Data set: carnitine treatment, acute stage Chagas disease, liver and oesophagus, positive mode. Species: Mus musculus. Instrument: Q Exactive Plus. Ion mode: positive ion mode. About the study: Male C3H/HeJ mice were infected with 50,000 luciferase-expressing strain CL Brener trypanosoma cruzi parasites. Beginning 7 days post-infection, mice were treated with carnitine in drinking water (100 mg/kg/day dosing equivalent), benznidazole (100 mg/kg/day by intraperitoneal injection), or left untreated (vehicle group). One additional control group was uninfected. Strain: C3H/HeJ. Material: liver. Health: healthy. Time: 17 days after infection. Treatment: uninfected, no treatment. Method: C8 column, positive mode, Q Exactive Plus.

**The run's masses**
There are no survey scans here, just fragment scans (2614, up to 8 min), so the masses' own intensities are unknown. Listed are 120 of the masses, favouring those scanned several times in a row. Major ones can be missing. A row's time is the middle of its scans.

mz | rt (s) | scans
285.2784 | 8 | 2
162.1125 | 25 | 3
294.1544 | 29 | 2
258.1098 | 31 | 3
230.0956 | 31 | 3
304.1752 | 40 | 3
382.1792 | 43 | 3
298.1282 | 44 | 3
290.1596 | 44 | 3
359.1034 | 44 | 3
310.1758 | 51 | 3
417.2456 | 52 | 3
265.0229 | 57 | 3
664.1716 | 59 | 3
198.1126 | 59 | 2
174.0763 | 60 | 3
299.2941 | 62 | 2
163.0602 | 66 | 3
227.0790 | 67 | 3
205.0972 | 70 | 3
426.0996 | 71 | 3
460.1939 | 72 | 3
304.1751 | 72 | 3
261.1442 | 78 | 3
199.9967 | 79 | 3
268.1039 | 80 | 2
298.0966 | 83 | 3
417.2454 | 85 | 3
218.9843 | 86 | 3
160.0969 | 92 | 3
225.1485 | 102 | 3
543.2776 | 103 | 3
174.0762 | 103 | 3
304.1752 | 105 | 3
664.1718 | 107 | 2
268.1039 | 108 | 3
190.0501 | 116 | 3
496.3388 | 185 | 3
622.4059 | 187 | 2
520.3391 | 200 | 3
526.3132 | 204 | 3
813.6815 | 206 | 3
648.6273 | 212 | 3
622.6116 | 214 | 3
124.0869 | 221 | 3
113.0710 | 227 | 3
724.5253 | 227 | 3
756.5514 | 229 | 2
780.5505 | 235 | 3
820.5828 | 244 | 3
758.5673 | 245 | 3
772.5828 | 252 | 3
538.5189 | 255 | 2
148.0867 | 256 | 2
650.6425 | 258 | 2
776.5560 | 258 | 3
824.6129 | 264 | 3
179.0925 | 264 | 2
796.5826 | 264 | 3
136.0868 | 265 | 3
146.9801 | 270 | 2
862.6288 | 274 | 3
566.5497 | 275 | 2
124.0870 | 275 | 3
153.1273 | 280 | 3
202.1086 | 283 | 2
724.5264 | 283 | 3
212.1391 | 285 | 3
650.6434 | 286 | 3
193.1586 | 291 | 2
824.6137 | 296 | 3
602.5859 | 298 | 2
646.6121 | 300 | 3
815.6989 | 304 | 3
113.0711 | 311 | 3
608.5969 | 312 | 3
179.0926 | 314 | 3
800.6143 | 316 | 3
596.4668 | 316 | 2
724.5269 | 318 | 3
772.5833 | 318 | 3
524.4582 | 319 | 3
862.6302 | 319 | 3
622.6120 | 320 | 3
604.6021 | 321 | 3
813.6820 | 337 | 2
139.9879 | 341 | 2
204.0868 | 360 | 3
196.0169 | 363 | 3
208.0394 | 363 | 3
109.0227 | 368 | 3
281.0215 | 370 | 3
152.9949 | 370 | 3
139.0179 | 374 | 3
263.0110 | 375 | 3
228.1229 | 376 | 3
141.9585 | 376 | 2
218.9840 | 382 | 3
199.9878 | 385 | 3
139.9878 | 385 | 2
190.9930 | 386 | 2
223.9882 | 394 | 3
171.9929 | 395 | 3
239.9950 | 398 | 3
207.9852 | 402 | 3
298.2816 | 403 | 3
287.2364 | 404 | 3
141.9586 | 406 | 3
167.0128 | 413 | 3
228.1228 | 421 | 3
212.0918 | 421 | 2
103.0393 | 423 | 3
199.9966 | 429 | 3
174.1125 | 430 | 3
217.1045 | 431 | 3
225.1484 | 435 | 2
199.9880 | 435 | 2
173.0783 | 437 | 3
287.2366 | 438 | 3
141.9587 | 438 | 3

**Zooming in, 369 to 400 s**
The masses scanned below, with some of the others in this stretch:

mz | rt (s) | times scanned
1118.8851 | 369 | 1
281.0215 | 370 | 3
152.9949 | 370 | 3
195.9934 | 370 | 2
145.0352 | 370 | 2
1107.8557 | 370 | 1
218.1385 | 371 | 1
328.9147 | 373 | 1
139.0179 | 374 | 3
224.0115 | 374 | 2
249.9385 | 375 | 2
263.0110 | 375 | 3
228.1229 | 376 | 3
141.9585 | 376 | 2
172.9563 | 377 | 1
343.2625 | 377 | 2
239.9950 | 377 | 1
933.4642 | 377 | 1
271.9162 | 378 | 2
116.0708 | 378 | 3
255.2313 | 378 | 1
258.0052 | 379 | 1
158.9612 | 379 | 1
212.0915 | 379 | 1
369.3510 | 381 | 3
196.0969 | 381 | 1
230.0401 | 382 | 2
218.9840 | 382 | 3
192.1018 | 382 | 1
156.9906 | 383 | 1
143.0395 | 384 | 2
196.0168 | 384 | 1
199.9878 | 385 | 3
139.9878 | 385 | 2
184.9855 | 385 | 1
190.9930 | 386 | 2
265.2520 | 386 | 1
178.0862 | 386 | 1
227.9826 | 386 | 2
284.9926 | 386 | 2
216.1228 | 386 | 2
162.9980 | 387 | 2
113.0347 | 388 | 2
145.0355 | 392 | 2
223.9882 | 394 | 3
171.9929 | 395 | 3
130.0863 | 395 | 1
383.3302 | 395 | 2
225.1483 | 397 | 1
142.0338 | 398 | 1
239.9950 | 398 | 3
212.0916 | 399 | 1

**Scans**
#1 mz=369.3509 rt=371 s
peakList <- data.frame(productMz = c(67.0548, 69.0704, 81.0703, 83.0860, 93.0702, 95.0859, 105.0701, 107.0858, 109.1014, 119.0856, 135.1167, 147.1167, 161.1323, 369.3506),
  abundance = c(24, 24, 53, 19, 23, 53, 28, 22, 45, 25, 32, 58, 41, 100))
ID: Ion formula C27H45+; adduct and structure open. Estimated probability 1.00.
Peak assignments:
- m/z 67.0548 C5H7+
- m/z 69.0704 C5H9+
- m/z 81.0703 C6H9+
- m/z 83.0860 C6H11+
- m/z 93.0702 C7H9+
- m/z 95.0859 C7H11+
- m/z 105.0701 C8H9+
- m/z 107.0858 C8H11+
- m/z 109.1014 C8H13+
- m/z 119.0856 C9H11+
- m/z 135.1167 C10H15+
- m/z 147.1167 C11H15+
- m/z 161.1323 C12H17+
- m/z 369.3506 precursor

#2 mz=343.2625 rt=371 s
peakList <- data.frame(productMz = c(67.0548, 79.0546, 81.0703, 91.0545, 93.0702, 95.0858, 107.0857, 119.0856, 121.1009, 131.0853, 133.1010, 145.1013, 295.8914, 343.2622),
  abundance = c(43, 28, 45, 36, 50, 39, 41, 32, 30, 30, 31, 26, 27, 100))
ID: Ion formula C23H35O2+; adduct and structure open. Estimated probability 1.00.
Peak assignments:
- m/z 67.0548 C5H7+
- m/z 79.0546 C6H7+
- m/z 81.0703 C6H9+
- m/z 91.0545 C7H7+
- m/z 93.0702 C7H9+
- m/z 95.0858 C7H11+
- m/z 107.0857 C8H11+
- m/z 119.0856 C9H11+
- m/z 121.1009 C9H13+
- m/z 131.0853 C10H11+
- m/z 133.1010 C10H13+
- m/z 145.1013 C11H13+
- m/z 343.2622 precursor

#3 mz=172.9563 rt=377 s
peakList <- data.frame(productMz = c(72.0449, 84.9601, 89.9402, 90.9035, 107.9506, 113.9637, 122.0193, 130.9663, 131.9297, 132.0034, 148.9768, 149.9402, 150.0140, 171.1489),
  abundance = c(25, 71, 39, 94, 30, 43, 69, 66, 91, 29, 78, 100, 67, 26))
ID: Likely inorganic or metal-containing ion. Estimated probability 0.80.

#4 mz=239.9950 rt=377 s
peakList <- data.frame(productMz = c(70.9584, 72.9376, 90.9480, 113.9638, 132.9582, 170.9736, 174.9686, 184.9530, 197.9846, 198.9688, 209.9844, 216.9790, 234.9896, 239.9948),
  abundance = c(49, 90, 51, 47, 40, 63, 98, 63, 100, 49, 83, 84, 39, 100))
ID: Likely inorganic or metal-containing ion. Estimated probability 0.80.

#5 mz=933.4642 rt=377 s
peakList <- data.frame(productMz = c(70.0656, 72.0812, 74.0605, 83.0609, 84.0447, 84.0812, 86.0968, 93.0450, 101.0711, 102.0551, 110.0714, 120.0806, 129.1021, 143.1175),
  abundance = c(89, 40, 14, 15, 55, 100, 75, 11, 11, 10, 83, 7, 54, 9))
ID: Low-mass fragments fit 120.0806 C8H10N+, 102.0551 C4H8NO2+, 101.0711 C4H9N2O+, 93.0450 C5H5N2+, 86.0968 C5H12N+, 84.0812 C5H10N+, 84.0447 C4H6NO+, 83.0609 C4H7N2+, 74.0605 C3H8NO+, 72.0812 C4H10N+, 70.0656 C4H8N+. Formula: undetermined. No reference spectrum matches.

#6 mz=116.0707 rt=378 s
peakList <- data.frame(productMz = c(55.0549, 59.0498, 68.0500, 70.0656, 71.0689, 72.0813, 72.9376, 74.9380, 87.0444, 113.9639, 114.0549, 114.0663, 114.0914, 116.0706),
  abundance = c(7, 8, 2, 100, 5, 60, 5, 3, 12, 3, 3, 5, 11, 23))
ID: Tentatively Proline, O=C(O)C1CCCN1 (C5H9NO2, [M+H]+). Estimated probability 0.68. Class: Carboxylic acids and derivatives.
Peak assignments:
- m/z 55.0549 C4H7+ (CH3NO2 lost)
- m/z 59.0498 C3H7O+ (C2H3NO lost)
- m/z 70.0656 C4H8N+ (CH2O2 lost)
- m/z 72.0813 C4H10N+ (CO2 lost)
- m/z 87.0444 C4H7O2+ (CH3N lost)
- m/z 116.0706 precursor
Possible structures for C5H9NO2 [M+H]+ (probability):
- 0.68 Proline, O=C(O)C1CCCN1
- 0.04 2-imino-3-methylbutanoic acid, CC(C)C(=N)C(=O)O
- 0.03 2-(prop-1-enylamino)acetic acid, CC=CNCC(=O)O
- 0.25 something else

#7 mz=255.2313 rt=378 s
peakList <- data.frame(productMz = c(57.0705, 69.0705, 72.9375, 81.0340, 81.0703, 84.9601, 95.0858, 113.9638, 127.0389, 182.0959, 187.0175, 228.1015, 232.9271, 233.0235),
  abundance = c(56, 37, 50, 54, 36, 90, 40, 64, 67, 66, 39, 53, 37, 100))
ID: Low-mass fragments fit 95.0858 C7H11+, 81.0703 C6H9+, 69.0705 C5H9+, 57.0705 C4H9+. Formula: undetermined. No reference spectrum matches.

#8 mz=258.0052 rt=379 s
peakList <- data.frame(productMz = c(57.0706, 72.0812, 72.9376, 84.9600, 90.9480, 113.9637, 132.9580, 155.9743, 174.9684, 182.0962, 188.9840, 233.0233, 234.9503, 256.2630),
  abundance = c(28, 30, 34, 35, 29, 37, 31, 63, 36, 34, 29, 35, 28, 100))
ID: Likely inorganic or metal-containing ion. Estimated probability 0.80.

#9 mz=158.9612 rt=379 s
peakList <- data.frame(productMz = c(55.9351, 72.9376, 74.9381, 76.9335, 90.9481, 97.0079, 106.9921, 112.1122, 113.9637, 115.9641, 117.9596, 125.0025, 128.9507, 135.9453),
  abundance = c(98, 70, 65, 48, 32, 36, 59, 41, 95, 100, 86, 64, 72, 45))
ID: Likely inorganic or metal-containing ion. Estimated probability 0.80.

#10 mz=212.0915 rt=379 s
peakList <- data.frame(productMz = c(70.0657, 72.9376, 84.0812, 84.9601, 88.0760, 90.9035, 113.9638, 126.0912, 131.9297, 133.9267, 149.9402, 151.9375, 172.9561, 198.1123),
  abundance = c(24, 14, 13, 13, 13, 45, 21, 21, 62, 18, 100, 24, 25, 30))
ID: Tentative composition C10H14NO4+. A better scan would help confirm this. Much of the strong signal is not assigned to this ion.

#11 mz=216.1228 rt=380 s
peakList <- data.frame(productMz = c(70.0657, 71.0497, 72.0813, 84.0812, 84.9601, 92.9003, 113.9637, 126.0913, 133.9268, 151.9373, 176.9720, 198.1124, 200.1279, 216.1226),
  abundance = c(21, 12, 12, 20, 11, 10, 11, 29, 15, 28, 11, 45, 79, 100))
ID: Ion formula C10H18NO4+; adduct and structure open.

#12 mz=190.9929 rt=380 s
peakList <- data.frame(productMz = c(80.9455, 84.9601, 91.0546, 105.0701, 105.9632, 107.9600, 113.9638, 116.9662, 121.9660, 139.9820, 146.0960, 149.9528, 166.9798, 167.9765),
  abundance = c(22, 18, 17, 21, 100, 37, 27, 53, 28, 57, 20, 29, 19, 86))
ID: Likely inorganic or metal-containing ion. A better scan would help confirm this. Estimated probability 0.78.

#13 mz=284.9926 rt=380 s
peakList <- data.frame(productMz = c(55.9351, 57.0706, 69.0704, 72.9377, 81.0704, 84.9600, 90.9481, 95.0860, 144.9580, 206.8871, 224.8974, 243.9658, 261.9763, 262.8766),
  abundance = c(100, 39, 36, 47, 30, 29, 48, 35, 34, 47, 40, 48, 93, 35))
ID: Likely iron adduct ion: FeC9H11NO6+. Estimated probability 0.79.

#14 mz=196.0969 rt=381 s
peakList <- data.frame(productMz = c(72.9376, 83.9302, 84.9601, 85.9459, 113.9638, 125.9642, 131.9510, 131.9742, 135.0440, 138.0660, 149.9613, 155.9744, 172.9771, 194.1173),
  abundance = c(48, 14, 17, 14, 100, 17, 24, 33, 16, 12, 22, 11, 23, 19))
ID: Tentative composition C10H14NO3+. Much of the strong signal is not assigned to this ion.

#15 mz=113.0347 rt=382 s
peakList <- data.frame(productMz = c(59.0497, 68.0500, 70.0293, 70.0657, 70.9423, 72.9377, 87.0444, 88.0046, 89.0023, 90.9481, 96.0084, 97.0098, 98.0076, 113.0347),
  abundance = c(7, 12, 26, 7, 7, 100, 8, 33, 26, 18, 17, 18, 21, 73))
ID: Ion formula C4H5N2O2+; adduct and structure open. Much of the strong signal is not assigned to this ion.

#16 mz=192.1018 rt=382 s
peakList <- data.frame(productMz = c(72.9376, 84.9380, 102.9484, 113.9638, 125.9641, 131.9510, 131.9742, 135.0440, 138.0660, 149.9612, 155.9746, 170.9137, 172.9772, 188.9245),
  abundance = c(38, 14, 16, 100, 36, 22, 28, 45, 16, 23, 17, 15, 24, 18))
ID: Tentative composition C11H14NO2+. Another ion of the same compound would help confirm this. Much of the strong signal is not assigned to this ion.

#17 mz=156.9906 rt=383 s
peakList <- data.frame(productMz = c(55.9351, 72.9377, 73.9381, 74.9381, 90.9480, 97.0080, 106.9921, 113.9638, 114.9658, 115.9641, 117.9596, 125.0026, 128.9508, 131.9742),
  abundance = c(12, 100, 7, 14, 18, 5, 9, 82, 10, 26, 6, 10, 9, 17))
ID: Likely inorganic or metal-containing ion. Estimated probability 0.80.

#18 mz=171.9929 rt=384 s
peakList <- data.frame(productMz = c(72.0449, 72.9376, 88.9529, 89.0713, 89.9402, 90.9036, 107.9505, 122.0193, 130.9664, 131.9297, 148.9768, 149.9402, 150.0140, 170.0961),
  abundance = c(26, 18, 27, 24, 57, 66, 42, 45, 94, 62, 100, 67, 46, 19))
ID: Likely iron adduct ion: FeC4H8N2O2+. Estimated probability 0.91.

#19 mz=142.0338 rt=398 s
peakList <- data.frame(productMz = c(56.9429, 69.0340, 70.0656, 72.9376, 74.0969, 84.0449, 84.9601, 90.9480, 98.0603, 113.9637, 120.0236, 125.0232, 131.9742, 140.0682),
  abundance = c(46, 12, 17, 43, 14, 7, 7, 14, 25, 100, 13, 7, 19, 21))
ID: Low-mass fragments fit 84.0449 C4H6NO+, 70.0656 C4H8N+, 69.0340 C4H5O+. Formula: undetermined. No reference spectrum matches.

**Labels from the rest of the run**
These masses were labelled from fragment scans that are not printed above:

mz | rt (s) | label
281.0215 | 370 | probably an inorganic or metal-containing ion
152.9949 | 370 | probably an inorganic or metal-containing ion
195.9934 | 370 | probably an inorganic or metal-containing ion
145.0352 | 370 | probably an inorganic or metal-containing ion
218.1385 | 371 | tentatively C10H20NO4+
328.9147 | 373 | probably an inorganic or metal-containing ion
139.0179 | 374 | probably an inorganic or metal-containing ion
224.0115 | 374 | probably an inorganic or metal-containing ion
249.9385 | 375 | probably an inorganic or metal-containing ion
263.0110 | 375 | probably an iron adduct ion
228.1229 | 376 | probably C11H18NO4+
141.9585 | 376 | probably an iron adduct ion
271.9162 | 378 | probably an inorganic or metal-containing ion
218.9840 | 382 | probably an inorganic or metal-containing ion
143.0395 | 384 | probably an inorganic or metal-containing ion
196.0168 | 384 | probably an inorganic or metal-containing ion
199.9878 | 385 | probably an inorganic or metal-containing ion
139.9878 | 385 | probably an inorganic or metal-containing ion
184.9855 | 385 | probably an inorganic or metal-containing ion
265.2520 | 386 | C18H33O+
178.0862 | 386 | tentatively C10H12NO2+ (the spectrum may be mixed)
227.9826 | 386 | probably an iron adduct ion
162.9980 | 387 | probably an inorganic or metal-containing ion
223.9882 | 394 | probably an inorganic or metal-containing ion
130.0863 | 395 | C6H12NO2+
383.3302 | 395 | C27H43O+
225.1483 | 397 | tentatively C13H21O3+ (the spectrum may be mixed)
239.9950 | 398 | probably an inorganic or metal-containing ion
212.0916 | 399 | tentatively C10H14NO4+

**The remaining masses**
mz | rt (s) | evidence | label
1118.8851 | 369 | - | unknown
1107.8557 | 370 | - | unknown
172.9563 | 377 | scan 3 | probably an inorganic or metal-containing ion
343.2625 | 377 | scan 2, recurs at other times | C23H35O2+ (perhaps background, or a peak's tail)
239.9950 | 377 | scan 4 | probably an inorganic or metal-containing ion
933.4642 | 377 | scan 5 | unknown
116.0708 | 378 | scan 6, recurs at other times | tentatively Proline, C5H9NO2 [M+H]+ (perhaps background, or a peak's tail)
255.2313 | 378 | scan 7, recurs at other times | unknown (perhaps background, or a peak's tail)
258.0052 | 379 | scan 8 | probably an inorganic or metal-containing ion
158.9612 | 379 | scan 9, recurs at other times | probably an inorganic or metal-containing ion (perhaps background, or a peak's tail)
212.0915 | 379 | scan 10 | tentatively C10H14NO4+ (the spectrum may be mixed)
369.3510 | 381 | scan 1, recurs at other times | C27H45+ (perhaps background, or a peak's tail)
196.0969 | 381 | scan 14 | tentatively C10H14NO3+ (the spectrum may be mixed)
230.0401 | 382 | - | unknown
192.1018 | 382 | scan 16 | tentatively C11H14NO2+ (the spectrum may be mixed)
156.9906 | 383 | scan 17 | probably an inorganic or metal-containing ion
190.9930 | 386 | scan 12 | probably an inorganic or metal-containing ion
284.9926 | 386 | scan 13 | probably an iron adduct ion
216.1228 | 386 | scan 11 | probably C10H18NO4+
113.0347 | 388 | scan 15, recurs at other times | probably C4H5N2O2+ (the spectrum may be mixed) (perhaps background, or a peak's tail)
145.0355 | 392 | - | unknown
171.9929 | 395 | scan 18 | probably an iron adduct ion
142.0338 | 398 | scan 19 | unknown